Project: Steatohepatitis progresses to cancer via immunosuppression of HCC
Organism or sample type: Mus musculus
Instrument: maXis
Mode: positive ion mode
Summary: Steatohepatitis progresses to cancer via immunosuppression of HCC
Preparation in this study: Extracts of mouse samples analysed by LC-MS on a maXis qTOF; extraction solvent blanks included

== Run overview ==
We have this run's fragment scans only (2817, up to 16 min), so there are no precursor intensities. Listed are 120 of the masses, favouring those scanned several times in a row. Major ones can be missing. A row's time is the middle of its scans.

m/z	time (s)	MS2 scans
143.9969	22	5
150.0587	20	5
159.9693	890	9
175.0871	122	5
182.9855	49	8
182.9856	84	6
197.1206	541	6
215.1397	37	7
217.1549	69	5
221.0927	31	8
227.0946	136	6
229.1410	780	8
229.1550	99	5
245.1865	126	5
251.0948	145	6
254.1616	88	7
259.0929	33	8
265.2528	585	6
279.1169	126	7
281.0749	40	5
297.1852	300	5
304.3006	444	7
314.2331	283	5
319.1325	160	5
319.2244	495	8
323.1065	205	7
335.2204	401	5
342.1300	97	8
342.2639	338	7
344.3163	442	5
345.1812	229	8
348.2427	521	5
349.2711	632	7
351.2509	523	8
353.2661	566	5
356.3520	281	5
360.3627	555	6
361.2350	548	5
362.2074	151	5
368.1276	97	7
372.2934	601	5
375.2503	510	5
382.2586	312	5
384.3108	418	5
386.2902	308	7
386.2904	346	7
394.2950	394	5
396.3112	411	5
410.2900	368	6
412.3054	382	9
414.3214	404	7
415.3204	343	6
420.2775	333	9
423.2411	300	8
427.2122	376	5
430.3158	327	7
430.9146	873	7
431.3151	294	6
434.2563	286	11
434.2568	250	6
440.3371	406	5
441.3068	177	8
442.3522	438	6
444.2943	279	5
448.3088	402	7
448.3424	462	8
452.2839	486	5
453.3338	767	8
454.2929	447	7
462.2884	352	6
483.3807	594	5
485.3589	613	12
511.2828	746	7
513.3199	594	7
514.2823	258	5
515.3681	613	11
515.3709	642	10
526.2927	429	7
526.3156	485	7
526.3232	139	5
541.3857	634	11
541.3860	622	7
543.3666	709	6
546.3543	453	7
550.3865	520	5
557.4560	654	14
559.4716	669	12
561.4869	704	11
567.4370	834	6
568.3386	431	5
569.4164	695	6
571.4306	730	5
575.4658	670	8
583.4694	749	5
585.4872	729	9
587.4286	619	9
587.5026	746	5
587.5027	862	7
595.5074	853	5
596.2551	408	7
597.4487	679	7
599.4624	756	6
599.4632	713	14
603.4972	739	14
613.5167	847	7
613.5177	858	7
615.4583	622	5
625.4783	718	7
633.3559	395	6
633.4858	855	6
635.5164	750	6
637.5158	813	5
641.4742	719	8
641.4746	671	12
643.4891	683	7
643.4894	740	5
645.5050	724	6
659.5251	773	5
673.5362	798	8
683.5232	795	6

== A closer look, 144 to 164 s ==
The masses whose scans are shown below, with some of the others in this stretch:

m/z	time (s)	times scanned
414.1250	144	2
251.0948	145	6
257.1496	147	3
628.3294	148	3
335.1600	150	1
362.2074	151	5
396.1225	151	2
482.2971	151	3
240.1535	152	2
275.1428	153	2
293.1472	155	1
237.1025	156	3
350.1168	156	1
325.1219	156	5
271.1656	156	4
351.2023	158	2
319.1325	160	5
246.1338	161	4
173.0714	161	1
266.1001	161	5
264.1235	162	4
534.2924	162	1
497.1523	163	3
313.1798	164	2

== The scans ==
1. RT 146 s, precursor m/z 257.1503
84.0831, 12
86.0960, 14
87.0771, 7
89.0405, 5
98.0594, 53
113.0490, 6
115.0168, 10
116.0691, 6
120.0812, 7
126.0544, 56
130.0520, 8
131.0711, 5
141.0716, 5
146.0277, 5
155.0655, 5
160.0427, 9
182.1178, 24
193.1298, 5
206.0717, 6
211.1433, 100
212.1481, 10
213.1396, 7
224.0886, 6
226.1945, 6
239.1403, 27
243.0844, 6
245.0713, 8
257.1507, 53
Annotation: C12H21N2O4+; most likely C12H20N2O4 as [M+H]+. No structure assigned. Class: Carboxylic acids and derivatives.
Fragment ions: 257.1507 = C12H21N2O4+ (precursor); 239.1403 = C12H19N2O3+; 211.1433 = C11H19N2O2+; 182.1178 = C10H16NO2+; 131.0711 = C6H11O3+; 126.0544 = C6H8NO2+; 120.0812 = C8H10N+; 98.0594 = C5H8NO+; 86.0960 = C5H12N+
Ranked candidates for C12H20N2O4 [M+H]+: 0.09 CCC(C)C(NC(=O)C1CCCN1C=O)C(=O)O (in silico); 0.07 CCC(C)C(NC(=O)CN1CCCC1=O)C(=O)O; 0.05 CCC(C)C(NC(=O)C1CCC(=O)N1C)C(=O)O; 0.03 CC(C)CC(NC(=O)C1CCCN1C=O)C(=O)O (in silico); 0.76 other

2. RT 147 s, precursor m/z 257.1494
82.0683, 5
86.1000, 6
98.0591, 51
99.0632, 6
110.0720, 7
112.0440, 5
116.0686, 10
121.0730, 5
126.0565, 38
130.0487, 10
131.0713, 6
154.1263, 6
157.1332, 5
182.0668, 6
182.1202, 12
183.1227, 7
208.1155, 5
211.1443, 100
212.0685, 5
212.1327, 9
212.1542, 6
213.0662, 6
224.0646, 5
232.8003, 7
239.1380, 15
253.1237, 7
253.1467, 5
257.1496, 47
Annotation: C12H21N2O4+; most likely C12H20N2O4 as [M+H]+. No structure assigned.
Fragment ions: 257.1496 = C12H21N2O4+ (precursor); 239.1380 = C12H19N2O3+; 211.1443 = C11H19N2O2+; 157.1332 = C8H17N2O+; 98.0591 = C5H8NO+

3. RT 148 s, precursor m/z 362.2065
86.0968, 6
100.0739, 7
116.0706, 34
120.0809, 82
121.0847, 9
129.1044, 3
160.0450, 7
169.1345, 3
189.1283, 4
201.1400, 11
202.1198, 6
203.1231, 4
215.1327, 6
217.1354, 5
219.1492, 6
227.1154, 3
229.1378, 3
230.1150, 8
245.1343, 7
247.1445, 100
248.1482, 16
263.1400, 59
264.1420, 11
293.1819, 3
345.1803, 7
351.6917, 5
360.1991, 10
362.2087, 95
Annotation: Tentatively Val-Phe-Pro, CC(C)C(N)C(=O)NC(Cc1ccccc1)C(=O)N1CCCC1C(=O)O or a related isomer (C19H27N3O4, [M+H]+). Class: Carboxylic acids and derivatives.
Fragment ions: 362.2087 = C19H28N3O4+ (precursor); 345.1803 = C19H25N2O4+; 263.1400 = C14H19N2O3+; 247.1445 = C14H19N2O2+; 219.1492 = C13H19N2O+; 189.1283 = C13H17O+; 120.0809 = C8H10N+; 116.0706 = C5H10NO2+; 86.0968 = C5H12N+

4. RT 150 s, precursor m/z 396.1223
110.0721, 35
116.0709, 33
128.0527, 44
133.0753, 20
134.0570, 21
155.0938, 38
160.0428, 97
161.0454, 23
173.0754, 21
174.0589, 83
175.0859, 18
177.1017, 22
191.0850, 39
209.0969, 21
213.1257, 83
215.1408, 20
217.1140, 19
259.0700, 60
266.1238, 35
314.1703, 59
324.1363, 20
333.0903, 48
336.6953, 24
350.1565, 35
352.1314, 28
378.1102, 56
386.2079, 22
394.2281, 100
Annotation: Precursor loses H2O to 378.1102, CO2 to 352.1314. By mass alone: 133.0753 C8H9N2+, 116.0709 C5H10NO2+.

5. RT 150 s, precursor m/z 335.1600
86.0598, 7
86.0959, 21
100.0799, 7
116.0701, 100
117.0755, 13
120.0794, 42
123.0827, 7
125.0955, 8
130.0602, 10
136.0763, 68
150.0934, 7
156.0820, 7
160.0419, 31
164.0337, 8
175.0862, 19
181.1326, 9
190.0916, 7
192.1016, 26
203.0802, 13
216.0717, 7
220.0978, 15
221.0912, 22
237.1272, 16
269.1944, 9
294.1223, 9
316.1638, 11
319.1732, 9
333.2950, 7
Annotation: C17H23N2O5+; most likely C17H22N2O5 as [M+H]+. No structure assigned.
Fragment ions: 221.0912 = C11H13N2O3+; 220.0978 = C12H14NO3+; 192.1016 = C11H14NO2+; 181.1326 = C10H17N2O+; 175.0862 = C10H11N2O+; 164.0337 = C8H6NO3+; 136.0763 = C8H10NO+; 125.0955 = C8H13O+; 116.0701 = C5H10NO2+; 86.0959 = C5H12N+; 86.0598 = C4H8NO+
Ranked candidates for C17H22N2O5 [M+H]+: 0.07 CCC(=O)NC(Cc1ccc(O)cc1)C(=O)N1CCCC1C(=O)O (in silico); 0.07 CC(O)C(=O)NC(Cc1ccccc1)C(=O)N1CCCC1C(=O)O (in silico); 0.04 CC(NC(=O)C(O)Cc1ccccc1)C(=O)N1CCCC1C(=O)O; 0.82 other

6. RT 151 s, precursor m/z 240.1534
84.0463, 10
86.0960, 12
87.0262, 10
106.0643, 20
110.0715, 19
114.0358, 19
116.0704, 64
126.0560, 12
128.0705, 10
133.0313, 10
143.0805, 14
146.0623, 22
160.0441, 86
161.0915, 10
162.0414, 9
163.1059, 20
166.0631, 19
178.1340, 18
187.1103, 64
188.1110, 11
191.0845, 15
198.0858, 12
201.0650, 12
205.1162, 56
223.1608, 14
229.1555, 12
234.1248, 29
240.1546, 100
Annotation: Precursor loses H2O + NH3 to 205.1162. By mass alone: 106.0643 C7H8N+, 86.0960 C5H12N+.

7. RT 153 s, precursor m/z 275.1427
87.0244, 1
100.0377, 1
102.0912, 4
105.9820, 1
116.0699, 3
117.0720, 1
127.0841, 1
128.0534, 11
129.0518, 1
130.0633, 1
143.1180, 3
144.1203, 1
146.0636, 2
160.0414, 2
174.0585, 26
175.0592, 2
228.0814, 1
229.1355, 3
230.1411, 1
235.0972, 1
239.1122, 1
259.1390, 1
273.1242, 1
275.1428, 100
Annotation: Tentative composition C12H23N2O3S+.
Fragment ions: 275.1428 = C12H23N2O3S+ (precursor); 229.1355 = C11H21N2OS+; 174.0585 = C7H12NO2S+; 146.0636 = C6H12NOS+; 143.1180 = C7H15N2O+; 128.0534 = C6H10NS+; 116.0699 = C5H10NO2+; 102.0912 = C5H12NO+

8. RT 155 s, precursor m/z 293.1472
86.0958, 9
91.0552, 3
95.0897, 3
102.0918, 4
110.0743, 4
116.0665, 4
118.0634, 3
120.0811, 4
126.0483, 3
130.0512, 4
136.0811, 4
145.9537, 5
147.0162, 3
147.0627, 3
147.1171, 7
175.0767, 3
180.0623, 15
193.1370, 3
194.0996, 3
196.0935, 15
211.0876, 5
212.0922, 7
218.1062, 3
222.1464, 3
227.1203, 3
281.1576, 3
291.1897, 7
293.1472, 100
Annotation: Tentative composition C13H22N2NaO4+.
Fragment ions: 293.1472 = C13H22N2NaO4+ (precursor); 222.1464 = C11H21NNaO2+; 212.0922 = C10H14NO4+; 196.0935 = C8H15NNaO3+; 180.0623 = C7H11NNaO3+; 147.1171 = C11H15+; 147.0162 = C5H4N2NaO2+; 120.0811 = C8H10N+; 118.0634 = C6H9NNa+; 102.0918 = C5H12NO+; 91.0552 = C7H7+; 86.0958 = C5H12N+
Ranked candidates for C13H22N2O4 [M+Na]+: 0.14 CC(=O)NC(CC(C)C)C(=O)N1CCCC1C(=O)O; 0.86 other

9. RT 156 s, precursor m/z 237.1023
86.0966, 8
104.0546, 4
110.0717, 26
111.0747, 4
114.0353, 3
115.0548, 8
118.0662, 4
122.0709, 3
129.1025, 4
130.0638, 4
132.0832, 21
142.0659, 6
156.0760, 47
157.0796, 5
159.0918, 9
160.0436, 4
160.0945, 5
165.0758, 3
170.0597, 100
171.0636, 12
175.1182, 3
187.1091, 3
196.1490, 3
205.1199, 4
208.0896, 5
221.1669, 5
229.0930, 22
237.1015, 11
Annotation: By mass alone: 159.0918 C10H11N2+, 142.0659 C10H8N+, 115.0548 C9H7+, 86.0966 C5H12N+.

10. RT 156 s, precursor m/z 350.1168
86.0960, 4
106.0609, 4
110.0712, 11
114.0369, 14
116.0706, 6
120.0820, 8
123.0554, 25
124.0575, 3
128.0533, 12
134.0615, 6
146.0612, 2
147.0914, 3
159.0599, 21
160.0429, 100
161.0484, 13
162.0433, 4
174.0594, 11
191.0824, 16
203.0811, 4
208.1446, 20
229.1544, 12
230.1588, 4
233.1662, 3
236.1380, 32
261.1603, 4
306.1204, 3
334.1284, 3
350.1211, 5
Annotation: Tentatively Ampicillin, CC1(C)SC2C(NC(=O)C(N)c3ccccc3)C(=O)N2C1C(=O)O or a related isomer (C16H19N3O4S, [M+H]+). This scan alone may not settle the call.
Fragment ions: 236.1380 = C12H18N3O2+; 191.0824 = C10H11N2O2+; 160.0429 = C6H10NO2S+; 128.0533 = C6H10NS+; 123.0554 = C6H7N2O+; 116.0706 = C5H10NO2+; 114.0369 = C5H8NS+; 110.0712 = C5H8N3+; 86.0960 = C5H12N+

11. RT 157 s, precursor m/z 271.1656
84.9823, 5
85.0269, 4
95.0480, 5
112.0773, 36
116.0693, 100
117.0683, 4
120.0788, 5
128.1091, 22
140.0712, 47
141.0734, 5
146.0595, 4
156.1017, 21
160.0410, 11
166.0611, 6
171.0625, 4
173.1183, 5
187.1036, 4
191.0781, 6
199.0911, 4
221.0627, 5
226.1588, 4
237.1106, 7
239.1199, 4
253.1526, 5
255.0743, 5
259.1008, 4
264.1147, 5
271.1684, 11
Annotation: Tentative composition C13H23N2O4+. This scan alone may not settle the call.

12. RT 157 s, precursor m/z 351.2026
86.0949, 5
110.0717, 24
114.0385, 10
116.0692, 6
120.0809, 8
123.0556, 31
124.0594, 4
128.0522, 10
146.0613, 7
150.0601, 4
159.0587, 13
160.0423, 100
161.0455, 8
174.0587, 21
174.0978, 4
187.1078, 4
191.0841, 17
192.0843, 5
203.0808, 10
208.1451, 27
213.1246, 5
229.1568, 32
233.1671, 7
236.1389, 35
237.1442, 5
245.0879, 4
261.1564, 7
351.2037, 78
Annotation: Tentative composition C17H27N4O4+. This scan alone may not settle the call.

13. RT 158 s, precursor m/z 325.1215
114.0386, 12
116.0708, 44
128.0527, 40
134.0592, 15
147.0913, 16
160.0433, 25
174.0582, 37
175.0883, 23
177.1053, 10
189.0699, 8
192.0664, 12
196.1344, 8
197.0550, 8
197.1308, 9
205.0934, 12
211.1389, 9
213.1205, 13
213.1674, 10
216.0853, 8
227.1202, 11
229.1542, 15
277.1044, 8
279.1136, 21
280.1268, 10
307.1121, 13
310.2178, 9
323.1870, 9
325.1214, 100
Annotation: Tentative composition C15H21N2O4S+.
Fragment ions: 325.1214 = C15H21N2O4S+ (precursor); 307.1121 = C15H19N2O3S+; 227.1202 = C11H19N2OS+; 216.0853 = C13H14NS+; 197.0550 = C8H9N2O4+; 192.0664 = C10H10NO3+; 189.0699 = C7H13N2O2S+; 177.1053 = C7H17N2OS+; 174.0582 = C7H12NO2S+; 160.0433 = C6H10NO2S+; 147.0913 = C9H11N2+; 134.0592 = C8H8NO+; 128.0527 = C6H10NS+; 116.0708 = C5H10NO2+

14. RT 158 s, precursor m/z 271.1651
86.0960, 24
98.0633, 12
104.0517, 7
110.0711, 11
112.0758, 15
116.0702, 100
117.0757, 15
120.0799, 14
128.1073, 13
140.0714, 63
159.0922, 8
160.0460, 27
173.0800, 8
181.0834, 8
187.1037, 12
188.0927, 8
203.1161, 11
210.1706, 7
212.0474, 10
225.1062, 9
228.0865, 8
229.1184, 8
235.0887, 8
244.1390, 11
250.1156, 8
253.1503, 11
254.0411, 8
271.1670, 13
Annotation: C13H23N2O4+; most likely C13H22N2O4 as [M+H]+. No structure assigned. Class: Carboxylic acids and derivatives.
Fragment ions: 271.1670 = C13H23N2O4+ (precursor); 229.1184 = C10H17N2O4+; 188.0927 = C8H14NO4+; 173.0800 = C8H13O4+; 159.0922 = C10H11N2+; 140.0714 = C7H10NO2+; 128.1073 = C7H14NO+; 120.0799 = C8H10N+; 116.0702 = C5H10NO2+; 112.0758 = C6H10NO+; 86.0960 = C5H12N+
Ranked candidates for C13H22N2O4 [M+H]+: 0.14 CC(=O)NC(CC(C)C)C(=O)N1CCCC1C(=O)O; 0.86 other

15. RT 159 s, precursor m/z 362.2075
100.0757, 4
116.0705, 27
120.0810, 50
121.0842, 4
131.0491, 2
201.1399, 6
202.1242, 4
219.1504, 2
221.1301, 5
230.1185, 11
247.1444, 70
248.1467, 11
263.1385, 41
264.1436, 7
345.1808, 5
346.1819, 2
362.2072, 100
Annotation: Tentatively Val-Phe-Pro, CC(C)C(N)C(=O)NC(Cc1ccccc1)C(=O)N1CCCC1C(=O)O or a related isomer (C19H27N3O4, [M+H]+). Class: Carboxylic acids and derivatives.
Fragment ions: 362.2072 = C19H28N3O4+ (precursor); 345.1808 = C19H25N2O4+; 263.1385 = C14H19N2O3+; 247.1444 = C14H19N2O2+; 230.1185 = C14H16NO2+; 120.0810 = C8H10N+; 116.0705 = C5H10NO2+; 100.0757 = C5H10NO+

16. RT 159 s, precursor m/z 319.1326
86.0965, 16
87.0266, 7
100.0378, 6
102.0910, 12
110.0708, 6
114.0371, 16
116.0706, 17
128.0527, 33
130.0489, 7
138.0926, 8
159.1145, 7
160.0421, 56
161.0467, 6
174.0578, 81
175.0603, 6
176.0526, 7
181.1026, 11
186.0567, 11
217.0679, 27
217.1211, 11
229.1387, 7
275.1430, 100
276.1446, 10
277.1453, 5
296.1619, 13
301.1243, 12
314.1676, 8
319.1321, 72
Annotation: C13H23N2O5S+; most likely C13H22N2O5S as [M+H]+. No structure assigned. This scan alone may not settle the call.
Fragment ions: 319.1321 = C13H23N2O5S+ (precursor); 275.1430 = C12H23N2O3S+; 176.0526 = C10H10NS+; 174.0578 = C7H12NO2S+; 160.0421 = C6H10NO2S+; 130.0489 = C5H8NO3+; 128.0527 = C6H10NS+; 116.0706 = C5H10NO2+; 114.0371 = C5H8NS+; 102.0910 = C5H12NO+; 87.0266 = C4H7S+; 86.0965 = C5H12N+

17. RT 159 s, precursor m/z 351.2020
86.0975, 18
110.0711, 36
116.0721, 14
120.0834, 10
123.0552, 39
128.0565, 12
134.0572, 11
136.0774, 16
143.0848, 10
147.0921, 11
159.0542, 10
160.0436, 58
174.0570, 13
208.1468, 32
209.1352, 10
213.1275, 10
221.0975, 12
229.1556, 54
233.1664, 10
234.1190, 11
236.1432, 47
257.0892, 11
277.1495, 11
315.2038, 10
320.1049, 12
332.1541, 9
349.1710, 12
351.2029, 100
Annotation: Tentative composition C17H27N4O4+. This scan alone may not settle the call.

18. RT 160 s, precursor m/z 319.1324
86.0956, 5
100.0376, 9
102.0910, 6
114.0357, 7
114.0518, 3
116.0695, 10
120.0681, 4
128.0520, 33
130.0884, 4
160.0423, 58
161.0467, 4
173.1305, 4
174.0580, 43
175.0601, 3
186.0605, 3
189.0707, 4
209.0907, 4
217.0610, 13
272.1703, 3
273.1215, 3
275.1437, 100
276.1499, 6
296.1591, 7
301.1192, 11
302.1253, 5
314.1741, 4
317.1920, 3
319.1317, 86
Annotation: Tentative composition C13H23N2O5S+.
Fragment ions: 319.1317 = C13H23N2O5S+ (precursor); 275.1437 = C12H23N2O3S+; 174.0580 = C7H12NO2S+; 160.0423 = C6H10NO2S+; 128.0520 = C6H10NS+; 102.0910 = C5H12NO+; 86.0956 = C5H12N+

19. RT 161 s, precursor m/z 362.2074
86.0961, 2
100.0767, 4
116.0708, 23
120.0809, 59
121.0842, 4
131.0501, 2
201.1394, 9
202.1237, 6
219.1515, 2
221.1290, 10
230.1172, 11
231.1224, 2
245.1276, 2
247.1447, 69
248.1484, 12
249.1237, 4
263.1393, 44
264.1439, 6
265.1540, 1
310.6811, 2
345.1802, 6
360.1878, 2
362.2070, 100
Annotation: Tentatively Val-Phe-Pro, CC(C)C(N)C(=O)NC(Cc1ccccc1)C(=O)N1CCCC1C(=O)O or a related isomer (C19H27N3O4, [M+H]+). Class: Carboxylic acids and derivatives.
Fragment ions: 362.2070 = C19H28N3O4+ (precursor); 345.1802 = C19H25N2O4+; 263.1393 = C14H19N2O3+; 249.1237 = C13H17N2O3+; 247.1447 = C14H19N2O2+; 230.1172 = C14H16NO2+; 221.1290 = C12H17N2O2+; 202.1237 = C13H16NO+; 201.1394 = C13H17N2+; 120.0809 = C8H10N+; 116.0708 = C5H10NO2+

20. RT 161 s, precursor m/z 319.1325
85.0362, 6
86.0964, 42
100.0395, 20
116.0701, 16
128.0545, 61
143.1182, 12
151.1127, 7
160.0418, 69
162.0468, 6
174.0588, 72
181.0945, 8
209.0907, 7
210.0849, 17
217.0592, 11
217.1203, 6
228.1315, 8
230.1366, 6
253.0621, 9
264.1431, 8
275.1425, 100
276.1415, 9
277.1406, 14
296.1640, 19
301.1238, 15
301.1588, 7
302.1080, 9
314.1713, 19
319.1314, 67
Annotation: C13H23N2O5S+; most likely C13H22N2O5S as [M+H]+. No structure assigned. Class: Carboxylic acids and derivatives. This scan alone may not settle the call.
Fragment ions: 319.1314 = C13H23N2O5S+ (precursor); 275.1425 = C12H23N2O3S+; 174.0588 = C7H12NO2S+; 160.0418 = C6H10NO2S+; 151.1127 = C10H15O+; 143.1182 = C7H15N2O+; 116.0701 = C5H10NO2+; 100.0395 = C4H6NO2+; 86.0964 = C5H12N+

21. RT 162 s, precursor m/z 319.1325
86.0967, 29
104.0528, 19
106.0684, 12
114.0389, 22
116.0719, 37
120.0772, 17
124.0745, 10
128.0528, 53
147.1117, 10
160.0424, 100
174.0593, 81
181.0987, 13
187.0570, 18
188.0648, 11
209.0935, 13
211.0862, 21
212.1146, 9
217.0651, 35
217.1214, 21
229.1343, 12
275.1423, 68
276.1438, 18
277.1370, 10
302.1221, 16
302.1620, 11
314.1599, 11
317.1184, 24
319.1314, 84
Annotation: C13H23N2O5S+; most likely C13H22N2O5S as [M+H]+. No structure assigned. This scan alone may not settle the call.
Fragment ions: 319.1314 = C13H23N2O5S+ (precursor); 275.1423 = C12H23N2O3S+; 217.0651 = C8H13N2O3S+; 211.0862 = C13H11N2O+; 188.0648 = C12H12S+•; 187.0570 = C12H11S+; 174.0593 = C7H12NO2S+; 160.0424 = C6H10NO2S+; 128.0528 = C6H10NS+; 106.0684 = C4H12NS+; 104.0528 = C4H10NS+; 86.0967 = C5H12N+

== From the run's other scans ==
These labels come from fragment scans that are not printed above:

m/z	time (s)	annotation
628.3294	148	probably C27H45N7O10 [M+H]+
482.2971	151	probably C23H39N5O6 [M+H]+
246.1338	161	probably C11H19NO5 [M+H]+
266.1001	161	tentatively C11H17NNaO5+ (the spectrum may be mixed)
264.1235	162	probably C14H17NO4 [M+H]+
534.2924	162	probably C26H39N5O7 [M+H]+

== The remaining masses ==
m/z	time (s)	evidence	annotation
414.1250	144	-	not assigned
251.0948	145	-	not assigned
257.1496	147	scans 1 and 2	probably C12H20N2O4 [M+H]+
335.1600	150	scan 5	probably C17H22N2O5 [M+H]+
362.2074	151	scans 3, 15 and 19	tentatively Val-Phe-Pro or an isomer, C19H27N3O4 [M+H]+
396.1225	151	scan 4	not assigned
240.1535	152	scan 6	not assigned
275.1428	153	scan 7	tentatively C12H23N2O3S+
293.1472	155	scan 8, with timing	probably [M+Na]+ of the molecule that gives 271.1656 (C13H22N2O4)
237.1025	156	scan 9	not assigned
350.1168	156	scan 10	tentatively Ampicillin or an isomer, C16H19N3O4S [M+H]+
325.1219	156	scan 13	tentatively C15H21N2O4S+
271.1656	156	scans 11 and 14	probably C13H22N2O4 [M+H]+
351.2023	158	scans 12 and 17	tentatively C17H27N4O4+
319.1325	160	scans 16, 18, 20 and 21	probably C13H22N2O5S [M+H]+
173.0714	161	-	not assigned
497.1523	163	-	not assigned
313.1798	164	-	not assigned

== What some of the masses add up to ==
- At 156 s, 2 masses probably come from one molecule, C13H22N2O4: 271.1656 [M+H]+ and 293.1472 [M+Na]+.